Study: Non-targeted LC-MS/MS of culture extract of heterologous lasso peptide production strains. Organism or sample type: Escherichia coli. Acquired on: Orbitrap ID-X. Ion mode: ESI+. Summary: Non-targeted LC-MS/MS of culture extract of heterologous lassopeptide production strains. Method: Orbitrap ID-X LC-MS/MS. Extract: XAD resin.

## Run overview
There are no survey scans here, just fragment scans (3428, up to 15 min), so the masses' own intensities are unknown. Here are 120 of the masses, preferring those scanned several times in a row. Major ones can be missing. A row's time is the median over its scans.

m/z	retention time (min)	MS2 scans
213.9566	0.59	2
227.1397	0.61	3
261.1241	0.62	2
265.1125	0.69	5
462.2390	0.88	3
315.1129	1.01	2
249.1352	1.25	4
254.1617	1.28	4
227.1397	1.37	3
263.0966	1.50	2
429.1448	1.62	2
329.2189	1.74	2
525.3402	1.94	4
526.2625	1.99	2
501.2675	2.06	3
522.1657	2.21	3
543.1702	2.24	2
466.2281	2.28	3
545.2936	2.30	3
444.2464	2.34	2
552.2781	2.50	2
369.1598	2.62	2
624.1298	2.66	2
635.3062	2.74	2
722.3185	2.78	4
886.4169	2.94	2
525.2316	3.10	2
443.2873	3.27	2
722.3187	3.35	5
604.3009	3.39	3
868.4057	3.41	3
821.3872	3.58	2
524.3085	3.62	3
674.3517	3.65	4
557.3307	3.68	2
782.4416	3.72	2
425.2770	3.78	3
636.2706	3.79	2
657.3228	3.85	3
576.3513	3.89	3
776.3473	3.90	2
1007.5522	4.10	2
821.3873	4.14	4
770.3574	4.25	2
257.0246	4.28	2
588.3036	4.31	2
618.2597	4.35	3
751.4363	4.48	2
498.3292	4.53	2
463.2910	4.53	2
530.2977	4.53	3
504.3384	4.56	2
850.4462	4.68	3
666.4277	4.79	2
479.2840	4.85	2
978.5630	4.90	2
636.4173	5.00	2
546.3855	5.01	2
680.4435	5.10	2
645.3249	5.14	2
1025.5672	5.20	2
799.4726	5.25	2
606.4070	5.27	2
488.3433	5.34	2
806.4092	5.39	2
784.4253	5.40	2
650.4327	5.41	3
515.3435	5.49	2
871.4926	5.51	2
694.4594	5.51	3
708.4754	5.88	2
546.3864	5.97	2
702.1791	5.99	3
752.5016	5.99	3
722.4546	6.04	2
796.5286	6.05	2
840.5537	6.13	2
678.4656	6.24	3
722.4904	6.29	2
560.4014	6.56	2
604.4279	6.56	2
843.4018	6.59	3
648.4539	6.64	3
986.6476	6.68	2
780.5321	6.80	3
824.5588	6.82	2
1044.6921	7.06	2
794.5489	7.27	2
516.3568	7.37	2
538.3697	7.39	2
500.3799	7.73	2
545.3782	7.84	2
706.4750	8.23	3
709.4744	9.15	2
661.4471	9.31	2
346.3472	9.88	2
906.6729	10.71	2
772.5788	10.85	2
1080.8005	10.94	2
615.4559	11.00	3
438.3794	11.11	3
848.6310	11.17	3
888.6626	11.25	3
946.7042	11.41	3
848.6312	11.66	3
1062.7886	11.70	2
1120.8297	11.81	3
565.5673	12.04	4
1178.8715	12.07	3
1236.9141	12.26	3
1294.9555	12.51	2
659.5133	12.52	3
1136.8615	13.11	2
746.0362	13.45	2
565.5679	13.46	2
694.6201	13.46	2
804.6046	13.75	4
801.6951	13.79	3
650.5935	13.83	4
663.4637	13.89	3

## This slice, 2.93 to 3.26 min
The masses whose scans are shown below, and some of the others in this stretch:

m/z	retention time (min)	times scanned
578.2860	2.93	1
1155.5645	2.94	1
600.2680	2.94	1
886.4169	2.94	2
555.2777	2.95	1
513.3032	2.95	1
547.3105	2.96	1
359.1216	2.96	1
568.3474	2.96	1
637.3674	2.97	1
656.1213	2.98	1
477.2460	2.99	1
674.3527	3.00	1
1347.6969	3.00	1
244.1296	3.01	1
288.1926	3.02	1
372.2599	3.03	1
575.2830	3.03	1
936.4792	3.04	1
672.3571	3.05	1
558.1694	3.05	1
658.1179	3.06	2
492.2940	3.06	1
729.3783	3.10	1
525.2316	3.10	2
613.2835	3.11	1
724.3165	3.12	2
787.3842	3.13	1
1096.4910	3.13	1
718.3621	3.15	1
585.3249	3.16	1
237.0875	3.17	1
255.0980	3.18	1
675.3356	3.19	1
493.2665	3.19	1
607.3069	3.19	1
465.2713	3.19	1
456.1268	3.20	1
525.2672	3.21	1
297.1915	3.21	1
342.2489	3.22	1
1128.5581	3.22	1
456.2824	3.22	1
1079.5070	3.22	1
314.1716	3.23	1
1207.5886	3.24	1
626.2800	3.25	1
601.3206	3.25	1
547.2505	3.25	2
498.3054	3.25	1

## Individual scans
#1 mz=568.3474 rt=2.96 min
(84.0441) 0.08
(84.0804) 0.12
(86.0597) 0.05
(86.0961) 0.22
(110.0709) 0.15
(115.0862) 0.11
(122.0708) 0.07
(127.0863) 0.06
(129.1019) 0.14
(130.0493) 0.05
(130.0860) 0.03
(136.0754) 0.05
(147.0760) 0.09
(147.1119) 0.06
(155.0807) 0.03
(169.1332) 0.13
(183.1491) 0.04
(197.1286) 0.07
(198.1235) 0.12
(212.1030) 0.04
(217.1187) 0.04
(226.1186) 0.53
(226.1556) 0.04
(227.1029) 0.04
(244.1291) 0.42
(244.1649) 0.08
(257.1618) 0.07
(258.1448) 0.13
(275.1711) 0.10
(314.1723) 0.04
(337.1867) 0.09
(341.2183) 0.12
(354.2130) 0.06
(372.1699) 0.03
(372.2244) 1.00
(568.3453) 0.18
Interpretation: Fragment formulas: 372.2244 C16H30N5O5+, 244.1291 C10H18N3O4+, 226.1186 C10H16N3O3+, 86.0961 C5H12N+. [M+H]+ of C26H45N7O7; a weak lead is CC(C)C(NC(=O)C1CCCN1)C(=O)N1CCCC1C(=O)NC(CCC(N)=O)C(=O)NC(CCCCN)C(=O)O or something close to it. (p = 0.50)

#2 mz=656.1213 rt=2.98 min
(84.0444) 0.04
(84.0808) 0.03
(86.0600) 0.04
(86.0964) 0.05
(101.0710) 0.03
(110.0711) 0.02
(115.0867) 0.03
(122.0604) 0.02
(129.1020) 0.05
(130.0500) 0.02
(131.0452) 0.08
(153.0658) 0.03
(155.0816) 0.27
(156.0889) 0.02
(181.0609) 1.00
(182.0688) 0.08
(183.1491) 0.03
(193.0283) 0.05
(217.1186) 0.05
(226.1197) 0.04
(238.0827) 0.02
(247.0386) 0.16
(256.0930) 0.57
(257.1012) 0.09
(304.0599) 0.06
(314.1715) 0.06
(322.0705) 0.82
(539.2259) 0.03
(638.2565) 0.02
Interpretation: Small ions: 155.0816 C7H11N2O2+, 86.0964 C5H12N+.

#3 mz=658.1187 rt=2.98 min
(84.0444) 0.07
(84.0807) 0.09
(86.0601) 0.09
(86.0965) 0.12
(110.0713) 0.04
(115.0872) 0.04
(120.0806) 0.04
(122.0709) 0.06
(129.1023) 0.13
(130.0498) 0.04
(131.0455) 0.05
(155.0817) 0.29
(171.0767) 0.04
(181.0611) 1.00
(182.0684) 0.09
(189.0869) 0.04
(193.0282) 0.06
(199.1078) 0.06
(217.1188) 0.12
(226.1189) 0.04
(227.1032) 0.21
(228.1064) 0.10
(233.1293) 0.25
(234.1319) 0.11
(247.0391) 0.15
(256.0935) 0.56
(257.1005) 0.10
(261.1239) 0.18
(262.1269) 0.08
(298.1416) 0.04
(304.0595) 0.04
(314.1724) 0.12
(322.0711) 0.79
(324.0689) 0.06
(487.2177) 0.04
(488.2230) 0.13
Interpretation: Small ions: 155.0817 C7H11N2O2+, 129.1023 C6H13N2O+, 86.0965 C5H12N+, 86.0601 C4H8NO+, 84.0807 C5H10N+.

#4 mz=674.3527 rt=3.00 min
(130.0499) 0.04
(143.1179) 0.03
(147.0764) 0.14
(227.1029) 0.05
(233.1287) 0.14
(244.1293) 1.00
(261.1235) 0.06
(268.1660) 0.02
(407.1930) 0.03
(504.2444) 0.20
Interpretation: [M+H]+ of C32H47N7O9; a weak lead is CC(N)C(=O)NC(C(=O)N1CCCC1C(=O)NC(Cc1ccc(O)cc1)C(=O)N1CCCC1C(=O)NC(CCC(N)=O)C(=O)O)C(C)C or something close to it. (p = 0.52)

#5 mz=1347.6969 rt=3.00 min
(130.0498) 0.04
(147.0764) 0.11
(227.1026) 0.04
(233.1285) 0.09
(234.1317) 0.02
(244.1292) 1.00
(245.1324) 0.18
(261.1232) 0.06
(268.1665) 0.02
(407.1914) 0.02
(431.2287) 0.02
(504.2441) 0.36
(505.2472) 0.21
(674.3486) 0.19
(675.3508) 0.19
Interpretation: Elutes with scan 4, and the two masses fit one molecule, C32H47N7O9, as [M+H]+ there and [2M+H]+ here. The ion is then C64H95N14O18+.

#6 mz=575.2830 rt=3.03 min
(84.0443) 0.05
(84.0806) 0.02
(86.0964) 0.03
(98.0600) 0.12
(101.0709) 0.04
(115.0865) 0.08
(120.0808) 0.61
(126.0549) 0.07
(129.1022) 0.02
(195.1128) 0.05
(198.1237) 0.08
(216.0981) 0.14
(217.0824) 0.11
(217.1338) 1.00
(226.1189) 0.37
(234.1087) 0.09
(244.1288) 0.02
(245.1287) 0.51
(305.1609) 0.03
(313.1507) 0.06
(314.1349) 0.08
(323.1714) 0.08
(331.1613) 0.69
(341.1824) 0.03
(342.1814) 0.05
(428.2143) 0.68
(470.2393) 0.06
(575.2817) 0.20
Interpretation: Likely NC(=O)CCC(NC(=O)C1CCCN1C(=O)C1CCCN1C(=O)C(N)Cc1ccccc1)C(=O)NC(CO)C(=O)O or a close isomer (C27H38N6O8, [M+H]+). (p = 0.78)

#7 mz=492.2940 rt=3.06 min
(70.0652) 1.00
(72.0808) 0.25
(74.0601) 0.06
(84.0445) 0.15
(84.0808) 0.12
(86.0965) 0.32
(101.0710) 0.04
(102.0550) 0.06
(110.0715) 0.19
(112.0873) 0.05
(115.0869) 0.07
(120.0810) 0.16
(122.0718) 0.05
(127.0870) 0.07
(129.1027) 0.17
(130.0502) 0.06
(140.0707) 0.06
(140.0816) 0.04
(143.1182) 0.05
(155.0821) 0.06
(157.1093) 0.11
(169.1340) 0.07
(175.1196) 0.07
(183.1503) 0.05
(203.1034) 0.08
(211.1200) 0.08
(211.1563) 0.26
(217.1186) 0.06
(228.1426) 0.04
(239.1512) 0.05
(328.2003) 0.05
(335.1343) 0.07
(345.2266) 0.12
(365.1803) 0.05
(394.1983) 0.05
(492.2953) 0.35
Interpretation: Fragment formulas: 211.1563 C10H19N4O+, 86.0965 C5H12N+, 70.0652 C4H8N+. Likely formula C23H37N7O5 ([M+H]+, ion C23H38N7O5+). (p = 0.87) Likely class: Polypeptides.

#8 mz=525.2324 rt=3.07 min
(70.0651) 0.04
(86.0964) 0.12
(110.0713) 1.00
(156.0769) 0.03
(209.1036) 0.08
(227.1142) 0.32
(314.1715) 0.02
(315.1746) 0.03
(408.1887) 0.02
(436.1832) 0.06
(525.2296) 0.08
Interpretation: Fragment formulas: 436.1832 C19H26N5O7+, 227.1142 C9H15N4O3+, 209.1036 C9H13N4O2+, 110.0713 C5H8N3+, 86.0964 C5H12N+, 70.0651 C4H8N+. Likely formula C22H32N6O9 ([M+H]+, ion C22H33N6O9+). (p = 0.76) Likely class: Polypeptides.

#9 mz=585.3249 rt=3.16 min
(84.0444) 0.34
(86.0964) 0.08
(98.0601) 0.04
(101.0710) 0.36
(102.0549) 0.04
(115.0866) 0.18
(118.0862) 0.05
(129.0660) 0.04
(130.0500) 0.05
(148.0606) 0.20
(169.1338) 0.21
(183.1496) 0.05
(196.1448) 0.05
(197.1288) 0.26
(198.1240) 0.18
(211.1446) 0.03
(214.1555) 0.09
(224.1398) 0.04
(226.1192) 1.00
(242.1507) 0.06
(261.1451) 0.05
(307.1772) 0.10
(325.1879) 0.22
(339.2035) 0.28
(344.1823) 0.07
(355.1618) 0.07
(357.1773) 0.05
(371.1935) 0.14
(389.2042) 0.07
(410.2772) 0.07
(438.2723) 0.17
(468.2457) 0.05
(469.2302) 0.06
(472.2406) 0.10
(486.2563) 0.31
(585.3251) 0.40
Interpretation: Fragments: 486.2563 C21H36N5O8+, 226.1192 C10H16N3O3+, 101.0710 C4H9N2O+, 84.0444 C4H6NO+. [M+H]+ of C26H44N6O9; a weak lead is CC(C)CC(NC(=O)C(CCC(N)=O)NC(=O)C1CCCN1C(=O)C(N)C(C)C)C(=O)NC(CCC(=O)O)C(=O)O or something close to it. (p = 0.52).
Candidates for C26H44N6O9 [M+H]+, with the chance of each: CC(C)CC(NC(=O)C(CCC(N)=O)NC(=O)C1CCCN1C(=O)C(N)C(C)C)C(=O)NC(CCC(=O)O)C(=O)O (22%); CCC(C)C(NC(=O)C(CCC(N)=O)NC(=O)C1CCCN1C(=O)C(N)C(C)C)C(=O)NC(CCC(=O)O)C(=O)O (in silico) (4%); none of these (74%)

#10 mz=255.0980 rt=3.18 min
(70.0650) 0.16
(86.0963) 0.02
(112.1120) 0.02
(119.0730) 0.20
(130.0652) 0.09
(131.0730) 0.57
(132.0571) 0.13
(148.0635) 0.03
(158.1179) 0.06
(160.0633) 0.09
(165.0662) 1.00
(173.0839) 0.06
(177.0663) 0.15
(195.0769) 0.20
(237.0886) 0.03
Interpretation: Peaks explained: 195.0769 C9H11N2O3+, 177.0663 C9H9N2O2+, 165.0662 C8H9N2O2+, 70.0650 C4H8N+. The ion is C11H15N2O5+. (p = 1.00) Likely class: Benzene and substituted derivatives.

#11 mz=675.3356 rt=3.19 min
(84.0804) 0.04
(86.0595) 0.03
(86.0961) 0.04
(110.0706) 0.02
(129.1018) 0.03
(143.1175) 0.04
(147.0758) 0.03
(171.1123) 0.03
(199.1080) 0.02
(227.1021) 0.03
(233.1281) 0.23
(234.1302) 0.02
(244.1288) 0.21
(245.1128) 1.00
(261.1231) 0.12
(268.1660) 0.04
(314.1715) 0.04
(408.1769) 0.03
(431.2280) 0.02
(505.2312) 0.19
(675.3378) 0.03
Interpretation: Assigned ions: 245.1128 C10H17N2O5+, 244.1288 C10H18N3O4+, 233.1281 C13H17N2O2+. Likely formula C32H46N6O10 ([M+H]+, ion C32H47N6O10+). (p = 0.94)

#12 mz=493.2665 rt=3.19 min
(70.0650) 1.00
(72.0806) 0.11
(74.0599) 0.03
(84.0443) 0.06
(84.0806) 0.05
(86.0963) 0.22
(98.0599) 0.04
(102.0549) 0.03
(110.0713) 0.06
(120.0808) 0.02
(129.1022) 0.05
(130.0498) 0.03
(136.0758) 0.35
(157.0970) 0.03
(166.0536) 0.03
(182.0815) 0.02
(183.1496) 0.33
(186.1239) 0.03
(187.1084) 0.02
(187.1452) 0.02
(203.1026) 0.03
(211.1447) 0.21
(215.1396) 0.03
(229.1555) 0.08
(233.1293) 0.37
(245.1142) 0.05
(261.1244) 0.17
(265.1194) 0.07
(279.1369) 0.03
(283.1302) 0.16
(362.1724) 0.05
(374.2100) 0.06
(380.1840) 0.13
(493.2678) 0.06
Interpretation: Fragment formulas: 233.1293 C13H17N2O2+, 183.1496 C10H19N2O+, 136.0758 C8H10NO+, 70.0650 C4H8N+. Likely formula C24H36N4O7 ([M+H]+, ion C24H37N4O7+). (p = 1.00) Likely class: Polypeptides.

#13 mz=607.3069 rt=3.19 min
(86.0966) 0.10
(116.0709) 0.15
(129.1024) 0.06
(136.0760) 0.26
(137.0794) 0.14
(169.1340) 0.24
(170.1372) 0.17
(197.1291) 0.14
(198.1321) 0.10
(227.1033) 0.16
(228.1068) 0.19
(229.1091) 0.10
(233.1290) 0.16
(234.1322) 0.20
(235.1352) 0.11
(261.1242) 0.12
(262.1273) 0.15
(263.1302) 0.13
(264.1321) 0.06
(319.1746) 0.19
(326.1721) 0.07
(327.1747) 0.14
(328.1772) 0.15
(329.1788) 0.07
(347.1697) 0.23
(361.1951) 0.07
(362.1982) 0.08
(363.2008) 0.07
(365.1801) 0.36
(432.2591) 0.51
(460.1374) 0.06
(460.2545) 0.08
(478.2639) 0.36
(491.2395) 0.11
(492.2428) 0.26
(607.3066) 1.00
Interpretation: Elutes with scan 9, and the two masses fit one molecule, C26H44N6O9, as [M+H]+ there and [M+Na]+ here. That would make the ion C26H44N6NaO9+.

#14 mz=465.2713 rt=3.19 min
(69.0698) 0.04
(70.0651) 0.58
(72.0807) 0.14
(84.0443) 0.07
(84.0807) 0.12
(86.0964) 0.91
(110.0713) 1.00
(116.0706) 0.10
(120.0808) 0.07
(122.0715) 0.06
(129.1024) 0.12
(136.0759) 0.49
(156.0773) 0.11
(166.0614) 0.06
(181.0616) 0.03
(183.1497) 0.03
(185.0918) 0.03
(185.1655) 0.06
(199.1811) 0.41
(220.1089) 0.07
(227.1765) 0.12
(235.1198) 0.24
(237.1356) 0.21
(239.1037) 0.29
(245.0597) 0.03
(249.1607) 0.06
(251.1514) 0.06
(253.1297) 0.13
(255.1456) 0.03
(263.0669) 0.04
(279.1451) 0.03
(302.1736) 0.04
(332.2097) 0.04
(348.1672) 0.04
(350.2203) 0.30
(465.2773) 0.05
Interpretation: Fragments: 136.0759 C8H10NO+, 110.0713 C5H8N3+, 86.0964 C5H12N+, 70.0651 C4H8N+. Likely formula C23H36N4O6 ([M+H]+, ion C23H37N4O6+). (p = 0.98)

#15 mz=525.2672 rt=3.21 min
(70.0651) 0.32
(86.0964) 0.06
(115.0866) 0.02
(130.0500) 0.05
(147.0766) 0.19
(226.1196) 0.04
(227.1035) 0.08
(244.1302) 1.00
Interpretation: The ion is C23H37N6O8+. (p = 0.94) Likely class: Polypeptides.

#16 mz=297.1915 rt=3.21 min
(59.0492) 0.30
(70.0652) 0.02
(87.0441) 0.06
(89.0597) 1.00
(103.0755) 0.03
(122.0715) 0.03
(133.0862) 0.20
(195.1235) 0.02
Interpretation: Assigned ions: 89.0597 C4H9O2+, 87.0441 C4H7O2+, 59.0492 C3H7O+. Likely formula C13H28O7 ([M+H]+, ion C13H29O7+). (p = 0.99).
Candidates for C13H28O7 [M+H]+, with the chance of each: hexaethylene glycol monomethyl ether, COCCOCCOCCOCCOCCOCCO (19%); CC(CO)OCCOCCOCCOCCOCCO (in silico) (11%); OCCCOCCOCCOCCOCCOCCO (10%); CC(O)COCCOCCOCCOCCOCCO (9%); none of these (51%)

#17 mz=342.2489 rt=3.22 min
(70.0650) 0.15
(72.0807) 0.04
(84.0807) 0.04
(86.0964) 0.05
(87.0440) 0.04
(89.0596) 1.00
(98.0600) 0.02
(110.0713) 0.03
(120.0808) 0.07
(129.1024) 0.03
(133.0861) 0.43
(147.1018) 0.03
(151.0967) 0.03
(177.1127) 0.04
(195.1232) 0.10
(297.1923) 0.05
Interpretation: Peaks explained: 195.1232 C8H19O5+, 177.1127 C8H17O4+, 89.0596 C4H9O2+. Likely formula C15H32O7 ([M+NH4]+, ion C15H36NO7+). (p = 0.78).
Candidates for C15H32O7 [M+NH4]+, with the chance of each: CC(C)OCCOCCOCCOCCOCCOCCO (14%); CCCOCCOCCOCCOCCOCCOCCO (5%); none of these (81%)

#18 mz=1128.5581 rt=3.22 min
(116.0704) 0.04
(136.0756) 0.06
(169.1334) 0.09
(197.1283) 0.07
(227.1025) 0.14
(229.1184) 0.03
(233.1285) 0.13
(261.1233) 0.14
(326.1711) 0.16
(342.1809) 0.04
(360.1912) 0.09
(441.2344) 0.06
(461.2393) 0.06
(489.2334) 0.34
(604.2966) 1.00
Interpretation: Small ions: 169.1334 C9H17N2O+, 136.0756 C8H10NO+.

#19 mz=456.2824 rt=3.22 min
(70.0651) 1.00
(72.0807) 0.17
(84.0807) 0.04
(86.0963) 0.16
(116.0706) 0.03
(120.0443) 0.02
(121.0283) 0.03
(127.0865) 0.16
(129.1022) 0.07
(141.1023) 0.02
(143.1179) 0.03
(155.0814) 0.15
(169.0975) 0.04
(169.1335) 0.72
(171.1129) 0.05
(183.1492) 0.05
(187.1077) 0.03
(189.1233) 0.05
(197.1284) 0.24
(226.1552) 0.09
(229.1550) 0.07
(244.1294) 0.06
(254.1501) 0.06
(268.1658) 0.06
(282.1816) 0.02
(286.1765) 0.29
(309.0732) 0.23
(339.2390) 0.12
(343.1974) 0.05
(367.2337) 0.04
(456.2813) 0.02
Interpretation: Likely formula C21H37N5O6 ([M+H]+, ion C21H38N5O6+). (p = 0.99)

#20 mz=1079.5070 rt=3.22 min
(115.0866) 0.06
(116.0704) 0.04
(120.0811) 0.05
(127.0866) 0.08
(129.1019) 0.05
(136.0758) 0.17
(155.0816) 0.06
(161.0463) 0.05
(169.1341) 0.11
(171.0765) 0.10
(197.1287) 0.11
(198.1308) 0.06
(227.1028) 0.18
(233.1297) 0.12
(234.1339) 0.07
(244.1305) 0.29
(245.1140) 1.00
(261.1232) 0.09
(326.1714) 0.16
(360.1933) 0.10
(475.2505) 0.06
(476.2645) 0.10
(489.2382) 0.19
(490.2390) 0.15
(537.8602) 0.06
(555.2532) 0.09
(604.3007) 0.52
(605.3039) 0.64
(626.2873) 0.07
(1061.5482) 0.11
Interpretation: Small ions: 171.0765 C7H11N2O3+, 169.1341 C9H17N2O+, 155.0816 C7H11N2O2+, 136.0758 C8H10NO+, 127.0866 C6H11N2O+. Commonly read as 136.0758 (tyrosine immonium), though other structures fit.

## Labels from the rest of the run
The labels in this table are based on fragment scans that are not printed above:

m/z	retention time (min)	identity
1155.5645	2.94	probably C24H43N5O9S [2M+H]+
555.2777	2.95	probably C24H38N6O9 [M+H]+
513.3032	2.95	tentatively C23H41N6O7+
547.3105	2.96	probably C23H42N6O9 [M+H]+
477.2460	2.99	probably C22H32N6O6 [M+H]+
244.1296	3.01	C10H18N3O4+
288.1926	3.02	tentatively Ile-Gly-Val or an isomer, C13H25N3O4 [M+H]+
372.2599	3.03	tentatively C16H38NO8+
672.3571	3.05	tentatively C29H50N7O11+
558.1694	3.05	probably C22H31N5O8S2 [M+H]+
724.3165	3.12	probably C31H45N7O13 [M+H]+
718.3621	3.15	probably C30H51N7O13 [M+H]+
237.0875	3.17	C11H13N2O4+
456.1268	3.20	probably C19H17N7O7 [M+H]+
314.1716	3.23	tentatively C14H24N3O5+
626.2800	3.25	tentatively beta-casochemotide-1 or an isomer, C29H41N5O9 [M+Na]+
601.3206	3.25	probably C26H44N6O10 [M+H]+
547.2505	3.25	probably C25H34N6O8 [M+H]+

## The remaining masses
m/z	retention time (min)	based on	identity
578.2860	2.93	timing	probably [M+H]+ of the molecule that gives 1155.5645 (C24H43N5O9S)
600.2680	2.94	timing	probably [M+Na]+ of the molecule that gives 1155.5645 (C24H43N5O9S)
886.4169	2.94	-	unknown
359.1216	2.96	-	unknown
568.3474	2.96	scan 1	tentatively CC(C)C(NC(=O)C1CCCN1)C(=O)N1CCCC1C(=O)NC(CCC(N)=O)C(=O)NC(CCCCN)C(=O)O or an isomer, C26H45N7O7 [M+H]+
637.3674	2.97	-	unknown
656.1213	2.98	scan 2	unknown
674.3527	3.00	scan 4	tentatively CC(N)C(=O)NC(C(=O)N1CCCC1C(=O)NC(Cc1ccc(O)cc1)C(=O)N1CCCC1C(=O)NC(CCC(N)=O)C(=O)O)C(C)C or an isomer, C32H47N7O9 [M+H]+
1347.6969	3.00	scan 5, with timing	probably [2M+H]+ of the molecule that gives 674.3527 (C32H47N7O9)
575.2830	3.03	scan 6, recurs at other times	likely NC(=O)CCC(NC(=O)C1CCCN1C(=O)C1CCCN1C(=O)C(N)Cc1ccccc1)C(=O)NC(CO)C(=O)O or an isomer, C27H38N6O8 [M+H]+ (perhaps background, or a peak's tail)
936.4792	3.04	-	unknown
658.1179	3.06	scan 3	unknown
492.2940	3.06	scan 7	probably C23H37N7O5 [M+H]+
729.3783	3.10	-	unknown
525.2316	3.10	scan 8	probably C22H32N6O9 [M+H]+
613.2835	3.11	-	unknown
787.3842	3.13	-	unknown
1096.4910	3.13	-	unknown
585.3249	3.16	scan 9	tentatively CC(C)CC(NC(=O)C(CCC(N)=O)NC(=O)C1CCCN1C(=O)C(N)C(C)C)C(=O)NC(CCC(=O)O)C(=O)O or an isomer, C26H44N6O9 [M+H]+
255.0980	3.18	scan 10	C11H15N2O5+
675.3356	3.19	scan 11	probably C32H46N6O10 [M+H]+
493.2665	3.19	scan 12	probably C24H36N4O7 [M+H]+
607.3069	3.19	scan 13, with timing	probably [M+Na]+ of the molecule that gives 585.3249 (C26H44N6O9)
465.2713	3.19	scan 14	probably C23H36N4O6 [M+H]+
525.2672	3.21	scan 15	C23H37N6O8+
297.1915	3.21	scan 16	probably C13H28O7 [M+H]+
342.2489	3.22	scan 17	probably C15H32O7 [M+NH4]+
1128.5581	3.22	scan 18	unknown
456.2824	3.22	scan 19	probably C21H37N5O6 [M+H]+
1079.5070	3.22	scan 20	unknown
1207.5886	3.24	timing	probably [2M+H]+ of the molecule that gives 626.2800 (tentatively beta-casochemotide-1 or an isomer)
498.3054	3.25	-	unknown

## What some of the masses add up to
- At 2.94 min, 3 masses probably come from one molecule, C24H43N5O9S: 1155.5645 [2M+H]+, 578.2860 [M+H]+ and 600.2680 [M+Na]+.
- At 3.00 min, 2 masses probably come from one molecule, tentatively CC(N)C(=O)NC(C(=O)N1CCCC1C(=O)NC(Cc1ccc(O)cc1)C(=O)N1CCCC1C(=O)NC(CCC(N)=O)C(=O)O)C(C)C or an isomer (C32H47N7O9): 674.3527 [M+H]+ and 1347.6969 [2M+H]+.
- At 3.16 min, 2 masses probably come from one molecule, tentatively CC(C)CC(NC(=O)C(CCC(N)=O)NC(=O)C1CCCN1C(=O)C(N)C(C)C)C(=O)NC(CCC(=O)O)C(=O)O or an isomer (C26H44N6O9): 585.3249 [M+H]+ and 607.3069 [M+Na]+.
- At 3.25 min, 2 masses probably come from one molecule, tentatively beta-casochemotide-1 or an isomer (C29H41N5O9): 626.2800 [M+Na]+ and 1207.5886 [2M+H]+.